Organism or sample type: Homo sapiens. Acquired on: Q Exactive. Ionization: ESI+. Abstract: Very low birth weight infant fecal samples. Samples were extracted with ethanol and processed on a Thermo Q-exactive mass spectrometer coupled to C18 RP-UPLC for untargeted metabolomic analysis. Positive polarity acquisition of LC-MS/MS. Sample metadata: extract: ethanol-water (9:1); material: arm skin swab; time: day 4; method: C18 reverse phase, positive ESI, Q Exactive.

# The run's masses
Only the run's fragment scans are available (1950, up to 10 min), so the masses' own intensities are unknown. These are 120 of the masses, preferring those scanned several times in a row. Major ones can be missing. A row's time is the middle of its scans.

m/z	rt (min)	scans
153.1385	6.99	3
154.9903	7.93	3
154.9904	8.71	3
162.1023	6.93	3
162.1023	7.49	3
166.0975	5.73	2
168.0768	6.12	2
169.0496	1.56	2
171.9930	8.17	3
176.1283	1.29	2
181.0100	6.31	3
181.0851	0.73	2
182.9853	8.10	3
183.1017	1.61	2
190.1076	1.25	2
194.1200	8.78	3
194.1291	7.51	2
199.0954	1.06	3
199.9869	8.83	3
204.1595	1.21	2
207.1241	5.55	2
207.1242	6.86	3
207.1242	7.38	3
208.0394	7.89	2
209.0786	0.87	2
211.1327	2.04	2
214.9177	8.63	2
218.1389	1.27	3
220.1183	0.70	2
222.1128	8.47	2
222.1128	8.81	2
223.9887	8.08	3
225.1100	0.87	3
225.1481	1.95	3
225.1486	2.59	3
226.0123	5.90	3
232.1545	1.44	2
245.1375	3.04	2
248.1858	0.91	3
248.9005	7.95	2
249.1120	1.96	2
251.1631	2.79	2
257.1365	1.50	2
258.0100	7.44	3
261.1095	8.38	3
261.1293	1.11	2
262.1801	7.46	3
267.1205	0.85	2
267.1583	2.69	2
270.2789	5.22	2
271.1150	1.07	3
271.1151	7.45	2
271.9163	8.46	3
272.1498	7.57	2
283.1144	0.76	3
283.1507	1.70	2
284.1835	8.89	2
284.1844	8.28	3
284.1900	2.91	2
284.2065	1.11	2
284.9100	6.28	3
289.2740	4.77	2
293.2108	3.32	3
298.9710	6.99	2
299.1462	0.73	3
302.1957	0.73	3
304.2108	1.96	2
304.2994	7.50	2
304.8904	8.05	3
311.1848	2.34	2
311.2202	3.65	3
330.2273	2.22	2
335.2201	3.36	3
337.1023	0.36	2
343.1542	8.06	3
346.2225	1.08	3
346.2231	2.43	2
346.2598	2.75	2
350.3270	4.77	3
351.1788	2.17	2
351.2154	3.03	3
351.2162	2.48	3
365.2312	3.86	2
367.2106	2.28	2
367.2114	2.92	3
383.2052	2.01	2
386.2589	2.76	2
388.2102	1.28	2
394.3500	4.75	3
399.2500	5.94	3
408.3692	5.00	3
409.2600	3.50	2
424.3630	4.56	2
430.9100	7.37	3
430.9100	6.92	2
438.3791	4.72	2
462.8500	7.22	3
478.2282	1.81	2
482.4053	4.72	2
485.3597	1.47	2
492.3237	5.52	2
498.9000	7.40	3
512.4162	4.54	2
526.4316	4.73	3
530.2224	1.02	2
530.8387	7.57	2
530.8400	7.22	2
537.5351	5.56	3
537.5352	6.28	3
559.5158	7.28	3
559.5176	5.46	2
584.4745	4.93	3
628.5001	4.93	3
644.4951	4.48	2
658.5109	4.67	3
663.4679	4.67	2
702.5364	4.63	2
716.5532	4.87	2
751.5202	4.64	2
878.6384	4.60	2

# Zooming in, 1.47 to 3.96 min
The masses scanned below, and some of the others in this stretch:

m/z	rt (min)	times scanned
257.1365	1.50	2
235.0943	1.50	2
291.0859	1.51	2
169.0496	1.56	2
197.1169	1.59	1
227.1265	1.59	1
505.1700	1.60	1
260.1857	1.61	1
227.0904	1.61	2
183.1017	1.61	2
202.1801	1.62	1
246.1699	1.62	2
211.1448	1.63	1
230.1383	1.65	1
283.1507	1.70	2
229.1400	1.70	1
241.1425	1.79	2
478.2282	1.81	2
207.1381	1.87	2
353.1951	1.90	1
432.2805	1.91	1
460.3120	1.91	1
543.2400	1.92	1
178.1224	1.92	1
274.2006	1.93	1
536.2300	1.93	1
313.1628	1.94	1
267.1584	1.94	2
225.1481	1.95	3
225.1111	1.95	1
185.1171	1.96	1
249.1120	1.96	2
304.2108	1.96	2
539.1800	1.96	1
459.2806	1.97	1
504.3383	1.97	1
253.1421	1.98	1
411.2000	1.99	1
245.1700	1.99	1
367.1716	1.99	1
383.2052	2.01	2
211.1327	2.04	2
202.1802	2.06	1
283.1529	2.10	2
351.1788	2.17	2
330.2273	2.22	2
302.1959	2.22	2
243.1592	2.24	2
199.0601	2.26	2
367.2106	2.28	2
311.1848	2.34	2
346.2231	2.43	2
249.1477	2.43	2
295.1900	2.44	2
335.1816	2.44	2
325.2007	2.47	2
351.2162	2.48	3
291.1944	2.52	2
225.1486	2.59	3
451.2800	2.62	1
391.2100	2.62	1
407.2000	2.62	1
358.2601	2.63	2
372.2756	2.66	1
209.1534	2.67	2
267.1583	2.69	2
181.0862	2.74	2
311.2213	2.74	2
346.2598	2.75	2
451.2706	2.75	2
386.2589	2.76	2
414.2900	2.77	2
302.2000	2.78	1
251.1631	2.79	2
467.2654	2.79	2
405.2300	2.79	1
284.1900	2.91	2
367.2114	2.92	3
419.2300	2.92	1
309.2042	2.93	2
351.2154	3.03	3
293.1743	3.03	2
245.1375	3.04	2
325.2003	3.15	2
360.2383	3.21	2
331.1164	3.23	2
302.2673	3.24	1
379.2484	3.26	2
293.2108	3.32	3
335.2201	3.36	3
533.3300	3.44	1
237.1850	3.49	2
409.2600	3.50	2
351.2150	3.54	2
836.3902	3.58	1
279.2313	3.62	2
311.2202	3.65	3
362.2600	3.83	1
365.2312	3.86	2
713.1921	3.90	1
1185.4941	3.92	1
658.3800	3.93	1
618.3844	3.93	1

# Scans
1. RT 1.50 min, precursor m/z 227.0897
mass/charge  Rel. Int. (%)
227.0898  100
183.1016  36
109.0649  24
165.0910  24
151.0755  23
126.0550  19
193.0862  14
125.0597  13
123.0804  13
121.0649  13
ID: C9H16NaO5+; most likely C9H16O5 as [M+Na]+. No structure assigned. Another ion of the same compound would help confirm this.
Peaks:
  109.0649: C7H9O+
  121.0649: C8H9O+
  123.0804: C8H11O+
  125.0597: C7H9O2+
  151.0755: C9H11O2+
  227.0898: precursor

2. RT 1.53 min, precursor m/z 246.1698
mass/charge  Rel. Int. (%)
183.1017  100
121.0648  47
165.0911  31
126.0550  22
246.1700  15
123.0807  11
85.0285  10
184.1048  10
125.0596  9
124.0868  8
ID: Best ion formula, uncertain: C12H24NO4+.
Peaks:
  85.0285: C4H5O2+
  121.0648: C8H9O+
  123.0807: C8H11O+
  125.0596: C7H9O2+
  165.0911: C10H13O2+
  183.1017: C10H15O3+
  246.1700: precursor

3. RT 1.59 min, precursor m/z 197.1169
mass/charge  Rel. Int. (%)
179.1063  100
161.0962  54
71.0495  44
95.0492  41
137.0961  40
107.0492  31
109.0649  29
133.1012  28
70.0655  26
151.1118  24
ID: Neutral losses: H2O to 179.1063, 2 H2O to 161.0962, C2H4O2 to 137.0961, CH2O2 + H2O to 133.1012. Small ions: 133.1012 C10H13+, 71.0495 C4H7O+. No confident formula. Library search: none.

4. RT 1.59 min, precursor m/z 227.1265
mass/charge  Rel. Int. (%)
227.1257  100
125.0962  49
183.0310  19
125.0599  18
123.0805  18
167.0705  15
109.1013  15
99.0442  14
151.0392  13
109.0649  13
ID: Small ions: 109.1013 C8H13+. No confident formula. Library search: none.

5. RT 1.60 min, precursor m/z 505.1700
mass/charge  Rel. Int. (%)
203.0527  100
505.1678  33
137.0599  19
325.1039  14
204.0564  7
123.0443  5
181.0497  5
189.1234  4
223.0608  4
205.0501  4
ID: [M+Na]+ of C23H30O11; a weak lead is Hovetrichoside A, COc1cc(C(CO)C(OC2OC(CO)C(O)C(O)C2O)c2ccc(O)c(OC)c2)ccc1O or something close to it. Class: Stilbenes.
Peaks:
  123.0443: C7H7O2+
  137.0599: C8H9O2+
  181.0497: C9H9O4+
  203.0527: C6H12NaO6+
  325.1039: C17H18NaO5+
  505.1678: precursor

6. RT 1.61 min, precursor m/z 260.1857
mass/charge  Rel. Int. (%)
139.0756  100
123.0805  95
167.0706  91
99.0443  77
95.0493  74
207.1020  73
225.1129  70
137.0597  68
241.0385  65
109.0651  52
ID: Composition C13H26NO4+; not identified further. This scan alone may not settle the call.
Peaks:
  95.0493: C6H7O+
  99.0443: C5H7O2+
  109.0651: C7H9O+
  123.0805: C8H11O+
  137.0597: C8H9O2+
  139.0756: C8H11O2+

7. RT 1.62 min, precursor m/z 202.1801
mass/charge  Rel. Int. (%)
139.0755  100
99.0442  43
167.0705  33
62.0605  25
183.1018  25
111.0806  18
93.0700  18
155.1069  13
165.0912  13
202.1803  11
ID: Best ion formula, uncertain: C11H24NO2+. Much of the strong signal is not assigned to this ion.

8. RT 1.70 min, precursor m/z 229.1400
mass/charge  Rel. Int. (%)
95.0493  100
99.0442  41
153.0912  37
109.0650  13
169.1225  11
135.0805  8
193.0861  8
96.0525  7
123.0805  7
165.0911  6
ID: No confident formula. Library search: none.

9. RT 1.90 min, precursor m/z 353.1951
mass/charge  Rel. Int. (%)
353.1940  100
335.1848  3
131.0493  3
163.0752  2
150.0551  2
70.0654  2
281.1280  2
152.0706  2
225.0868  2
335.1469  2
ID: Neutral losses: H2O to 335.1848. Small ions: 70.0654 C4H8N+. Often a marker: 70.0654 (proline immonium); isomers are possible. No confident formula. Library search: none.

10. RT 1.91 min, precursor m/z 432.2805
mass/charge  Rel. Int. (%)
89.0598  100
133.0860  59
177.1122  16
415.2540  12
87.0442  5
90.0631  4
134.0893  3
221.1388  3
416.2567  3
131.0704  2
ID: [M+NH4]+ of C18H38O10, probably Nonaethylene glycol, OCCOCCOCCOCCOCCOCCOCCOCCOCCO.
Peaks:
  87.0442: C4H7O2+
  89.0598: C4H9O2+ (*CCOCCO)
  133.0860: C6H13O3+ (*CCOCCOCCO)
  177.1122: C8H17O4+ (*CCOCCOCCOCCO)
  415.2540: C18H39O10+ (loss of NH3)
Possible structures for C18H38O10 [M+NH4]+ (probability):
  Nonaethylene glycol, OCCOCCOCCOCCOCCOCCOCCOCCOCCO, p=88%
  something else, p=12%

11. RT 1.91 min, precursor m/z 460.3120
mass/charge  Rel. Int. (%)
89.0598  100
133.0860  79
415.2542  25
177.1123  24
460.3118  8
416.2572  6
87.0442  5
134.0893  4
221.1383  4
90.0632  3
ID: [M+NH4]+ of C20H42O10; best candidate, uncertain: PEG-10EO, CCOCCOCCOCCOCCOCCOCCOCCOCCOCCO.
Peaks:
  87.0442: C4H7O2+
  89.0598: C4H9O2+
  133.0860: C6H13O3+
  177.1123: C8H17O4+
  221.1383: C10H21O5+
  415.2542: C18H39O10+ (loss of C2H7N)
  460.3118: precursor
Possible structures for C20H42O10 [M+NH4]+ (probability):
  PEG-10EO, CCOCCOCCOCCOCCOCCOCCOCCOCCOCCO, p=55%
  something else, p=45%

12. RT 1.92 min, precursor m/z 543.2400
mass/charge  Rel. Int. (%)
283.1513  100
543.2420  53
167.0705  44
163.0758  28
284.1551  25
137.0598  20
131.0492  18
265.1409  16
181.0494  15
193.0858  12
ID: Tentative formulas, best first: C24H40NaO12+, score 0.11. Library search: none.

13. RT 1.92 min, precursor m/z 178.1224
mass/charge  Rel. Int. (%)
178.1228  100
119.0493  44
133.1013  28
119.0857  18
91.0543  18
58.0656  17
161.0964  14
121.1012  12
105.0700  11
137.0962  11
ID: C11H16NO+; most likely C11H16NO as [M]+. No structure assigned. This scan alone may not settle the call.
Peaks:
  58.0656: C3H8N+
  91.0543: C7H7+ (loss of C4H9NO)
  105.0700: C8H9+ (loss of C3H7NO)
  119.0493: C8H7O+ (loss of C3H9N)
  119.0857: C9H11+ (loss of C2H5NO)
  121.1012: C9H13+ (loss of C2H3NO)
  133.1013: C10H13+ (loss of CH3NO)
  137.0962: C9H13O+ (loss of C2H3N)
  161.0964: C11H13O+ (loss of NH3)
  178.1228: precursor
Possible structures for C11H16NO [M]+ (probability):
  trimethyl(phenacyl)azanium, C[N+](C)(C)CC(=O)c1ccccc1, p=34%
  (2-formylphenyl)methyl-trimethylazanium, C[N+](C)(C)Cc1ccccc1C=O, p=8%
  something else, p=58%

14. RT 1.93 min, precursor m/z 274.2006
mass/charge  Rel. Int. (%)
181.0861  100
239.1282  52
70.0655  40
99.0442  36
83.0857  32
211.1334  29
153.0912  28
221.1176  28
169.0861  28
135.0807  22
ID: Best ion formula, uncertain: C14H28NO4+.
Peaks:
  83.0857: C6H11+
  99.0442: C5H7O2+
  135.0807: C9H11O+
  211.1334: C12H19O3+

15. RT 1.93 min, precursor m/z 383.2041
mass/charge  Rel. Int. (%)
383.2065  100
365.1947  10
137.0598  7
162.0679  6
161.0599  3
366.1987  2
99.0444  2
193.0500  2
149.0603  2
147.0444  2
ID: Neutral losses: H2O to 365.1947. Small ions: 99.0444 C5H7O2+. No confident formula. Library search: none.

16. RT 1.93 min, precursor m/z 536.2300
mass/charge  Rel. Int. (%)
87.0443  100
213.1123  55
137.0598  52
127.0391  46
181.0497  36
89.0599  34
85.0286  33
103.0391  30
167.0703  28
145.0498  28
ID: C23H38NO13+; most likely C23H34O13 as [M+NH4]+. No structure assigned.
Peaks:
  85.0286: C4H5O2+
  87.0443: C4H7O2+
  89.0599: C4H9O2+
  103.0391: C4H7O3+
  127.0391: C6H7O3+
  137.0598: C8H9O2+
  145.0498: C6H9O4+
  167.0703: C9H11O3+
  181.0497: C9H9O4+
  213.1123: C11H17O4+

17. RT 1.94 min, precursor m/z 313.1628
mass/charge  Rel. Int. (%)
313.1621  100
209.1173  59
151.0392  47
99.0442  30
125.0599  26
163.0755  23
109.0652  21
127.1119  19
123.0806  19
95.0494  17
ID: Best ion formula, uncertain: C14H26NaO6+. This scan alone may not settle the call.
Peaks:
  95.0494: C6H7O+
  99.0442: C5H7O2+
  109.0652: C7H9O+
  123.0806: C8H11O+
  125.0599: C7H9O2+
  127.1119: C8H15O+
  151.0392: C8H7O3+
  163.0755: C10H11O2+
  209.1173: C12H17O3+
  313.1621: precursor

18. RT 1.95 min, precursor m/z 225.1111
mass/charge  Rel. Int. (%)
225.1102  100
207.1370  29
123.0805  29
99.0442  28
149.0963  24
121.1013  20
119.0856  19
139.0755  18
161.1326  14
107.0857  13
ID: Small ions: 149.0963 C10H13O+, 121.1013 C9H13+, 119.0856 C9H11+, 107.0857 C8H11+. No confident formula. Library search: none.

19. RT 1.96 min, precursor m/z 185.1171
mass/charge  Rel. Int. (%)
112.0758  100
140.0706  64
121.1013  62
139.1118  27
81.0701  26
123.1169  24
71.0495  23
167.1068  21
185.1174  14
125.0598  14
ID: Neutral losses: H2O to 167.1068, CH2O2 to 139.1118, CH2O2 + H2O to 121.1013. Small ions: 123.1169 C9H15+, 121.1013 C9H13+, 81.0701 C6H9+, 71.0495 C4H7O+. No confident formula. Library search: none.

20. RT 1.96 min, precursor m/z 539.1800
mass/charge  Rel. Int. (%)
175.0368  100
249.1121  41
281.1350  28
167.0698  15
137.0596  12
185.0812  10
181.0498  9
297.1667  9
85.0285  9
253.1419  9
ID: Small ions: 85.0285 C4H5O2+. No confident formula. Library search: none.

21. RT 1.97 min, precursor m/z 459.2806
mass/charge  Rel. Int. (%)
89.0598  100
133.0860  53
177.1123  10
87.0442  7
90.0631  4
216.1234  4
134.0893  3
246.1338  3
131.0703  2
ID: [M+H]+ of C20H42O11, probably decaethylene glycol, OCCOCCOCCOCCOCCOCCOCCOCCOCCOCCO.
Peaks:
  87.0442: C4H7O2+
  89.0598: C4H9O2+ (*CCOCCO)
  133.0860: C6H13O3+ (*CCOCCOCCO)
  177.1123: C8H17O4+ (*CCOCCOCCOCCO)
Possible structures for C20H42O11 [M+H]+ (probability):
  decaethylene glycol, OCCOCCOCCOCCOCCOCCOCCOCCOCCOCCO, p=77%
  something else, p=23%

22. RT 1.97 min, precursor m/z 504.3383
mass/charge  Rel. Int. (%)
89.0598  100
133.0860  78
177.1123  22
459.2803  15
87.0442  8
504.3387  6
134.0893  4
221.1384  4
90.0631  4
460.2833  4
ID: [M+NH4]+ of C22H46O11; best candidate, uncertain: CCOCCOCCOCCOCCOCCOCCOCCOCCOCCOCCO.
Peaks:
  87.0442: C4H7O2+
  89.0598: C4H9O2+
  133.0860: C6H13O3+
  177.1123: C8H17O4+
  221.1384: C10H21O5+
  459.2803: C20H43O11+ (loss of C2H7N)
  504.3387: precursor
Possible structures for C22H46O11 [M+NH4]+ (probability):
  CCOCCOCCOCCOCCOCCOCCOCCOCCOCCOCCO, p=64%
  OCCOCCOCCOCCOCCCCOCCOCCOCCOCCOCCO, p=3%
  something else, p=33%

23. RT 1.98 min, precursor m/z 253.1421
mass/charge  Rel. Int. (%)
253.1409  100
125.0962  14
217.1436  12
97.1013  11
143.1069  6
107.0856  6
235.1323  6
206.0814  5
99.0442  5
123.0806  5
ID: Neutral losses: H2O to 235.1323. Tentative formulas, best first: C14H21O4+, score 0.82. The first would be C14H20O4 as [M+H]+. Assuming C14H21O4+: assigned ions: 235.1323 C14H19O3+, 143.1069 C8H15O2+, 125.0962 C8H13O+, 123.0806 C8H11O+, 107.0856 C8H11+, 99.0442 C5H7O2+, 97.1013 C7H13+. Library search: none.

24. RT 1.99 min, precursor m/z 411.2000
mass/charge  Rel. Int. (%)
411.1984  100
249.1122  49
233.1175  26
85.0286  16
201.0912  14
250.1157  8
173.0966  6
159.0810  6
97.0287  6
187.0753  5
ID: Small ions: 97.0287 C5H5O2+, 85.0286 C4H5O2+. No confident formula. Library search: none.

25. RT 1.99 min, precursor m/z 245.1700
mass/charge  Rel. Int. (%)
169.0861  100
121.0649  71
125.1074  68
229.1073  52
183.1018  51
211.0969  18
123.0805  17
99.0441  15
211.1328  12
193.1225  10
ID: Small ions: 125.1074 C7H13N2+. No confident formula. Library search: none.

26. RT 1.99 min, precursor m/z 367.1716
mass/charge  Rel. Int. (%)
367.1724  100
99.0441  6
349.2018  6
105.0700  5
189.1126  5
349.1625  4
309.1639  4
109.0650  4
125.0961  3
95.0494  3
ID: Neutral losses: H2O to 349.1625. Small ions: 109.0650 C7H9O+, 105.0700 C8H9+, 95.0494 C6H7O+. No confident formula. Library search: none.

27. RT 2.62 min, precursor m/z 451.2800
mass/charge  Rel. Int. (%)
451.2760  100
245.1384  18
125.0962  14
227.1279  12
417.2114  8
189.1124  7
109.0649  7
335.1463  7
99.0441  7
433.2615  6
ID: Tentative formulas, best first: C24H39N2O6+, score 0.24. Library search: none.

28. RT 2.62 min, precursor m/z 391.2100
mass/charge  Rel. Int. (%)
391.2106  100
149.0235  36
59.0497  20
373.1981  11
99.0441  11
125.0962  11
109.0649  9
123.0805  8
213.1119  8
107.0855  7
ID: C22H31O6+; most likely C22H30O6 as [M+H]+. No structure assigned. This scan alone may not settle the call.
Peaks:
  59.0497: C3H7O+
  99.0441: C5H7O2+
  107.0855: C8H11+
  109.0649: C7H9O+
  123.0805: C8H11O+
  125.0962: C8H13O+
  149.0235: C8H5O3+
  213.1119: C11H17O4+
  391.2106: precursor

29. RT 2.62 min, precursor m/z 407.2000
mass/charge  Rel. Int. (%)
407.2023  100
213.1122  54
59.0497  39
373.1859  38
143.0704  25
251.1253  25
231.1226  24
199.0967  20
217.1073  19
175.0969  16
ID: Small ions: 59.0497 C3H7O+. No confident formula. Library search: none.

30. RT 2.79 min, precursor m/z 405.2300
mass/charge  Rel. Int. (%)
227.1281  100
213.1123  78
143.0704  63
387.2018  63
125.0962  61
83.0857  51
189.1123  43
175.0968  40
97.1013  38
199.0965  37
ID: Small ions: 97.1013 C7H13+, 83.0857 C6H11+. Tentative formulas, best first: C20H37O6S+, score 0.17. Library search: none.

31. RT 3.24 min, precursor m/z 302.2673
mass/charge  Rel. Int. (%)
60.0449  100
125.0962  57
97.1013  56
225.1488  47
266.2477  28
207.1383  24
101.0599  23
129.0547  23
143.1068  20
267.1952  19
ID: Best ion formula, uncertain: C17H36NO3+. This scan alone may not settle the call.
Peaks:
  60.0449: C2H6NO+
  97.1013: C7H13+
  101.0599: C5H9O2+
  125.0962: C8H13O+
  129.0547: C6H9O3+
  143.1068: C8H15O2+
  266.2477: C17H32NO+ (loss of 2 H2O)

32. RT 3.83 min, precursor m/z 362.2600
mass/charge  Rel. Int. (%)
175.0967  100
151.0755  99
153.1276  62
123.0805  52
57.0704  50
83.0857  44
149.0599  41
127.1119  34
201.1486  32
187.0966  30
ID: Small ions: 83.0857 C6H11+, 57.0704 C4H9+. No confident formula. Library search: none.

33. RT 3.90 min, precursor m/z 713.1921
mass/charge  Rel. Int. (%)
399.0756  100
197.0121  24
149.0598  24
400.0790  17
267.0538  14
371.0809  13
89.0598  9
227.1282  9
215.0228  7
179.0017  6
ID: Small ions: 89.0598 C4H9O2+. Tentative formulas, best first: C23H41N2O21S+, score 0.41. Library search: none.

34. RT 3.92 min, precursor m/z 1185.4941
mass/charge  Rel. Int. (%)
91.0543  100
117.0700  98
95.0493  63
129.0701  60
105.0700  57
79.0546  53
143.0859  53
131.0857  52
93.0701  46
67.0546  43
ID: Small ions: 143.0859 C11H11+, 131.0857 C10H11+, 129.0701 C10H9+, 117.0700 C9H9+, 105.0700 C8H9+, 93.0701 C7H9+, 91.0543 C7H7+, 79.0546 C6H7+, 67.0546 C5H7+. Often a marker: 91.0543 (benzyl or tropylium); isomers are possible. No confident formula. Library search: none.

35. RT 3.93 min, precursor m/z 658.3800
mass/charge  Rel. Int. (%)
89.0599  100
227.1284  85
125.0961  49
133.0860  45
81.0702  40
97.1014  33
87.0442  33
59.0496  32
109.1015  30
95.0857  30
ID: C33H56NO12+; most likely C33H52O12 as [M+NH4]+. No structure assigned. This scan alone may not settle the call.
Peaks:
  59.0496: C3H7O+
  81.0702: C6H9+
  87.0442: C4H7O2+
  89.0599: C4H9O2+
  95.0857: C7H11+
  97.1014: C7H13+
  109.1015: C8H13+
  125.0961: C8H13O+
  133.0860: C6H13O3+
  227.1284: C12H19O4+

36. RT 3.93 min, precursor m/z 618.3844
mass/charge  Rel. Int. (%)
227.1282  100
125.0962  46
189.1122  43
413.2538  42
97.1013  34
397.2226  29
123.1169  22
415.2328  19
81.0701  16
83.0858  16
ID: Best ion formula, uncertain: C31H56NO11+.
Peaks:
  81.0701: C6H9+
  83.0858: C6H11+
  97.1013: C7H13+
  123.1169: C9H15+
  125.0962: C8H13O+
  189.1122: C9H17O4+
  227.1282: C12H19O4+
  397.2226: C21H33O7+
  413.2538: C22H37O7+
  415.2328: C21H35O8+

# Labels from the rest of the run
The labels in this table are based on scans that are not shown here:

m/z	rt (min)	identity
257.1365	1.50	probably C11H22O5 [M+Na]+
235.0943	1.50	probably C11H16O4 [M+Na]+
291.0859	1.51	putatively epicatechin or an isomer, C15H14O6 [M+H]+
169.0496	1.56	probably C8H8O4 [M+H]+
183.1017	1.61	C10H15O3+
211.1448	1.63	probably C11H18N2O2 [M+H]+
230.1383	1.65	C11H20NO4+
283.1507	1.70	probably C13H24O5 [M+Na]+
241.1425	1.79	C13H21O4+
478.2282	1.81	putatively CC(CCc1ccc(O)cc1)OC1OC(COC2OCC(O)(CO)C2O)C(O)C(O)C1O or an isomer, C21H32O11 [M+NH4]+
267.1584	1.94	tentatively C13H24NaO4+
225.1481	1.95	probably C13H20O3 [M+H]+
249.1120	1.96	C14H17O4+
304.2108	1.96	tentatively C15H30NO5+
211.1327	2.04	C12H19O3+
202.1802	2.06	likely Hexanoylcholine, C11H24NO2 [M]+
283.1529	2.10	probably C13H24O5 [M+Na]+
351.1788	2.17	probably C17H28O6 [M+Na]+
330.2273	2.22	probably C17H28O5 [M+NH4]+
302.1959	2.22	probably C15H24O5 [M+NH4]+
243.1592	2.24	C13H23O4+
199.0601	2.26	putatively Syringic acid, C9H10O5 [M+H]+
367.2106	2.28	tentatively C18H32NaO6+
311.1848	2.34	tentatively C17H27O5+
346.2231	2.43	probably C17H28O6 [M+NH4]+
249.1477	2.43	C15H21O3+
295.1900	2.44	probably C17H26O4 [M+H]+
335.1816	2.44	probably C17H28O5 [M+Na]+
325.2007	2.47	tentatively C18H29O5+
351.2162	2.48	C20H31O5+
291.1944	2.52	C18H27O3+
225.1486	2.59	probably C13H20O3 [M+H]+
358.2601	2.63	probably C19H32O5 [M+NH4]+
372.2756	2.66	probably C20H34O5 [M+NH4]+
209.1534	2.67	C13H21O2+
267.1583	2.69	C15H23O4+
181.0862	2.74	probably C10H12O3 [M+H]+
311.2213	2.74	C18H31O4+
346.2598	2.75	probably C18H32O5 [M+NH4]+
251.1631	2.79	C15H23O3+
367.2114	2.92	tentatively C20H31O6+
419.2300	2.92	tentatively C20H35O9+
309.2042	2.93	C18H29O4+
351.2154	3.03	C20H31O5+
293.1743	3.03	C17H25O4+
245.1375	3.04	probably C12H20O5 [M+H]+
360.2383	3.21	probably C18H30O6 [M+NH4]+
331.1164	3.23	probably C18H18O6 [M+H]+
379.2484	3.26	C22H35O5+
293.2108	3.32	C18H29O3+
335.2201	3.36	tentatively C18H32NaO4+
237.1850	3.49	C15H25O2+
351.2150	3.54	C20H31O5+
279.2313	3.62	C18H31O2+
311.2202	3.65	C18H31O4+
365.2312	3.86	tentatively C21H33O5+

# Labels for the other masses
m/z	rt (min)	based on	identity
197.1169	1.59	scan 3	unassigned
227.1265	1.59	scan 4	unassigned
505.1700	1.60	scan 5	tentatively Hovetrichoside A or an isomer, C23H30O11 [M+Na]+
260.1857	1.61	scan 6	probably C13H26NO4+
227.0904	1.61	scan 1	probably C9H16O5 [M+Na]+
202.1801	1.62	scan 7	tentatively C11H24NO2+ (the spectrum may be mixed)
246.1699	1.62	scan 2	tentatively C12H24NO4+
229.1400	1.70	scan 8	unassigned
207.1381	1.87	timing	probably [M+H-H2O]+ of the molecule that gives 225.1481 (C13H20O3)
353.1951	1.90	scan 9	unassigned
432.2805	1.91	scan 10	likely Nonaethylene glycol, C18H38O10 [M+NH4]+, usually a lab contaminant
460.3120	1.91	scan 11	tentatively PEG-10EO, C20H42O10 [M+NH4]+, usually a lab contaminant
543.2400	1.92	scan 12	unassigned
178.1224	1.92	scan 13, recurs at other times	probably C11H16NO [M]+ (perhaps background, or a peak's tail)
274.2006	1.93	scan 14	tentatively C14H28NO4+
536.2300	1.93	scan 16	probably C23H34O13 [M+NH4]+
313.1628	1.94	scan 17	tentatively C14H26NaO6+
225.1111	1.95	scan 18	unassigned
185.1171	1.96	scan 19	unassigned
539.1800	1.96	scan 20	unassigned
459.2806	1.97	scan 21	likely decaethylene glycol, C20H42O11 [M+H]+, usually a lab contaminant
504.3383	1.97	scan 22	tentatively CCOCCOCCOCCOCCOCCOCCOCCOCCOCCOCCO, C22H46O11 [M+NH4]+, usually a lab contaminant
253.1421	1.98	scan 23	unassigned
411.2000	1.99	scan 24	unassigned
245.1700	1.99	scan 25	unassigned
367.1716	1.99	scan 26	unassigned
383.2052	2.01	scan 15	unassigned
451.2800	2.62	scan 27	unassigned
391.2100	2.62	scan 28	probably C22H30O6 [M+H]+
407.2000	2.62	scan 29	unassigned
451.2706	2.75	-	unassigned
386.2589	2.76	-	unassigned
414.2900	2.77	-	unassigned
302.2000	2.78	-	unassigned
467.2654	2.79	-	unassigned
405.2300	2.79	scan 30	unassigned
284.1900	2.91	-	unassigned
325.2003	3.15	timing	probably [M+H-H2O]+ of the molecule that gives 360.2383 (C18H30O6)
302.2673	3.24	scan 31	tentatively C17H36NO3+
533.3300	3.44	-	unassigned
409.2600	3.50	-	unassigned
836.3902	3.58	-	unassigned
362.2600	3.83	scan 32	unassigned
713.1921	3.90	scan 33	unassigned
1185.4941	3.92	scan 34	unassigned
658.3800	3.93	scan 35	probably C33H52O12 [M+NH4]+
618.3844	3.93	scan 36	tentatively C31H56NO11+

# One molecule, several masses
- At 1.95 min, 2 masses probably come from one molecule, C13H20O3: 225.1481 [M+H]+ and 207.1381 [M+H-H2O]+.
- At 3.21 min, 2 masses probably come from one molecule, C18H30O6: 360.2383 [M+NH4]+ and 325.2003 [M+H-H2O]+.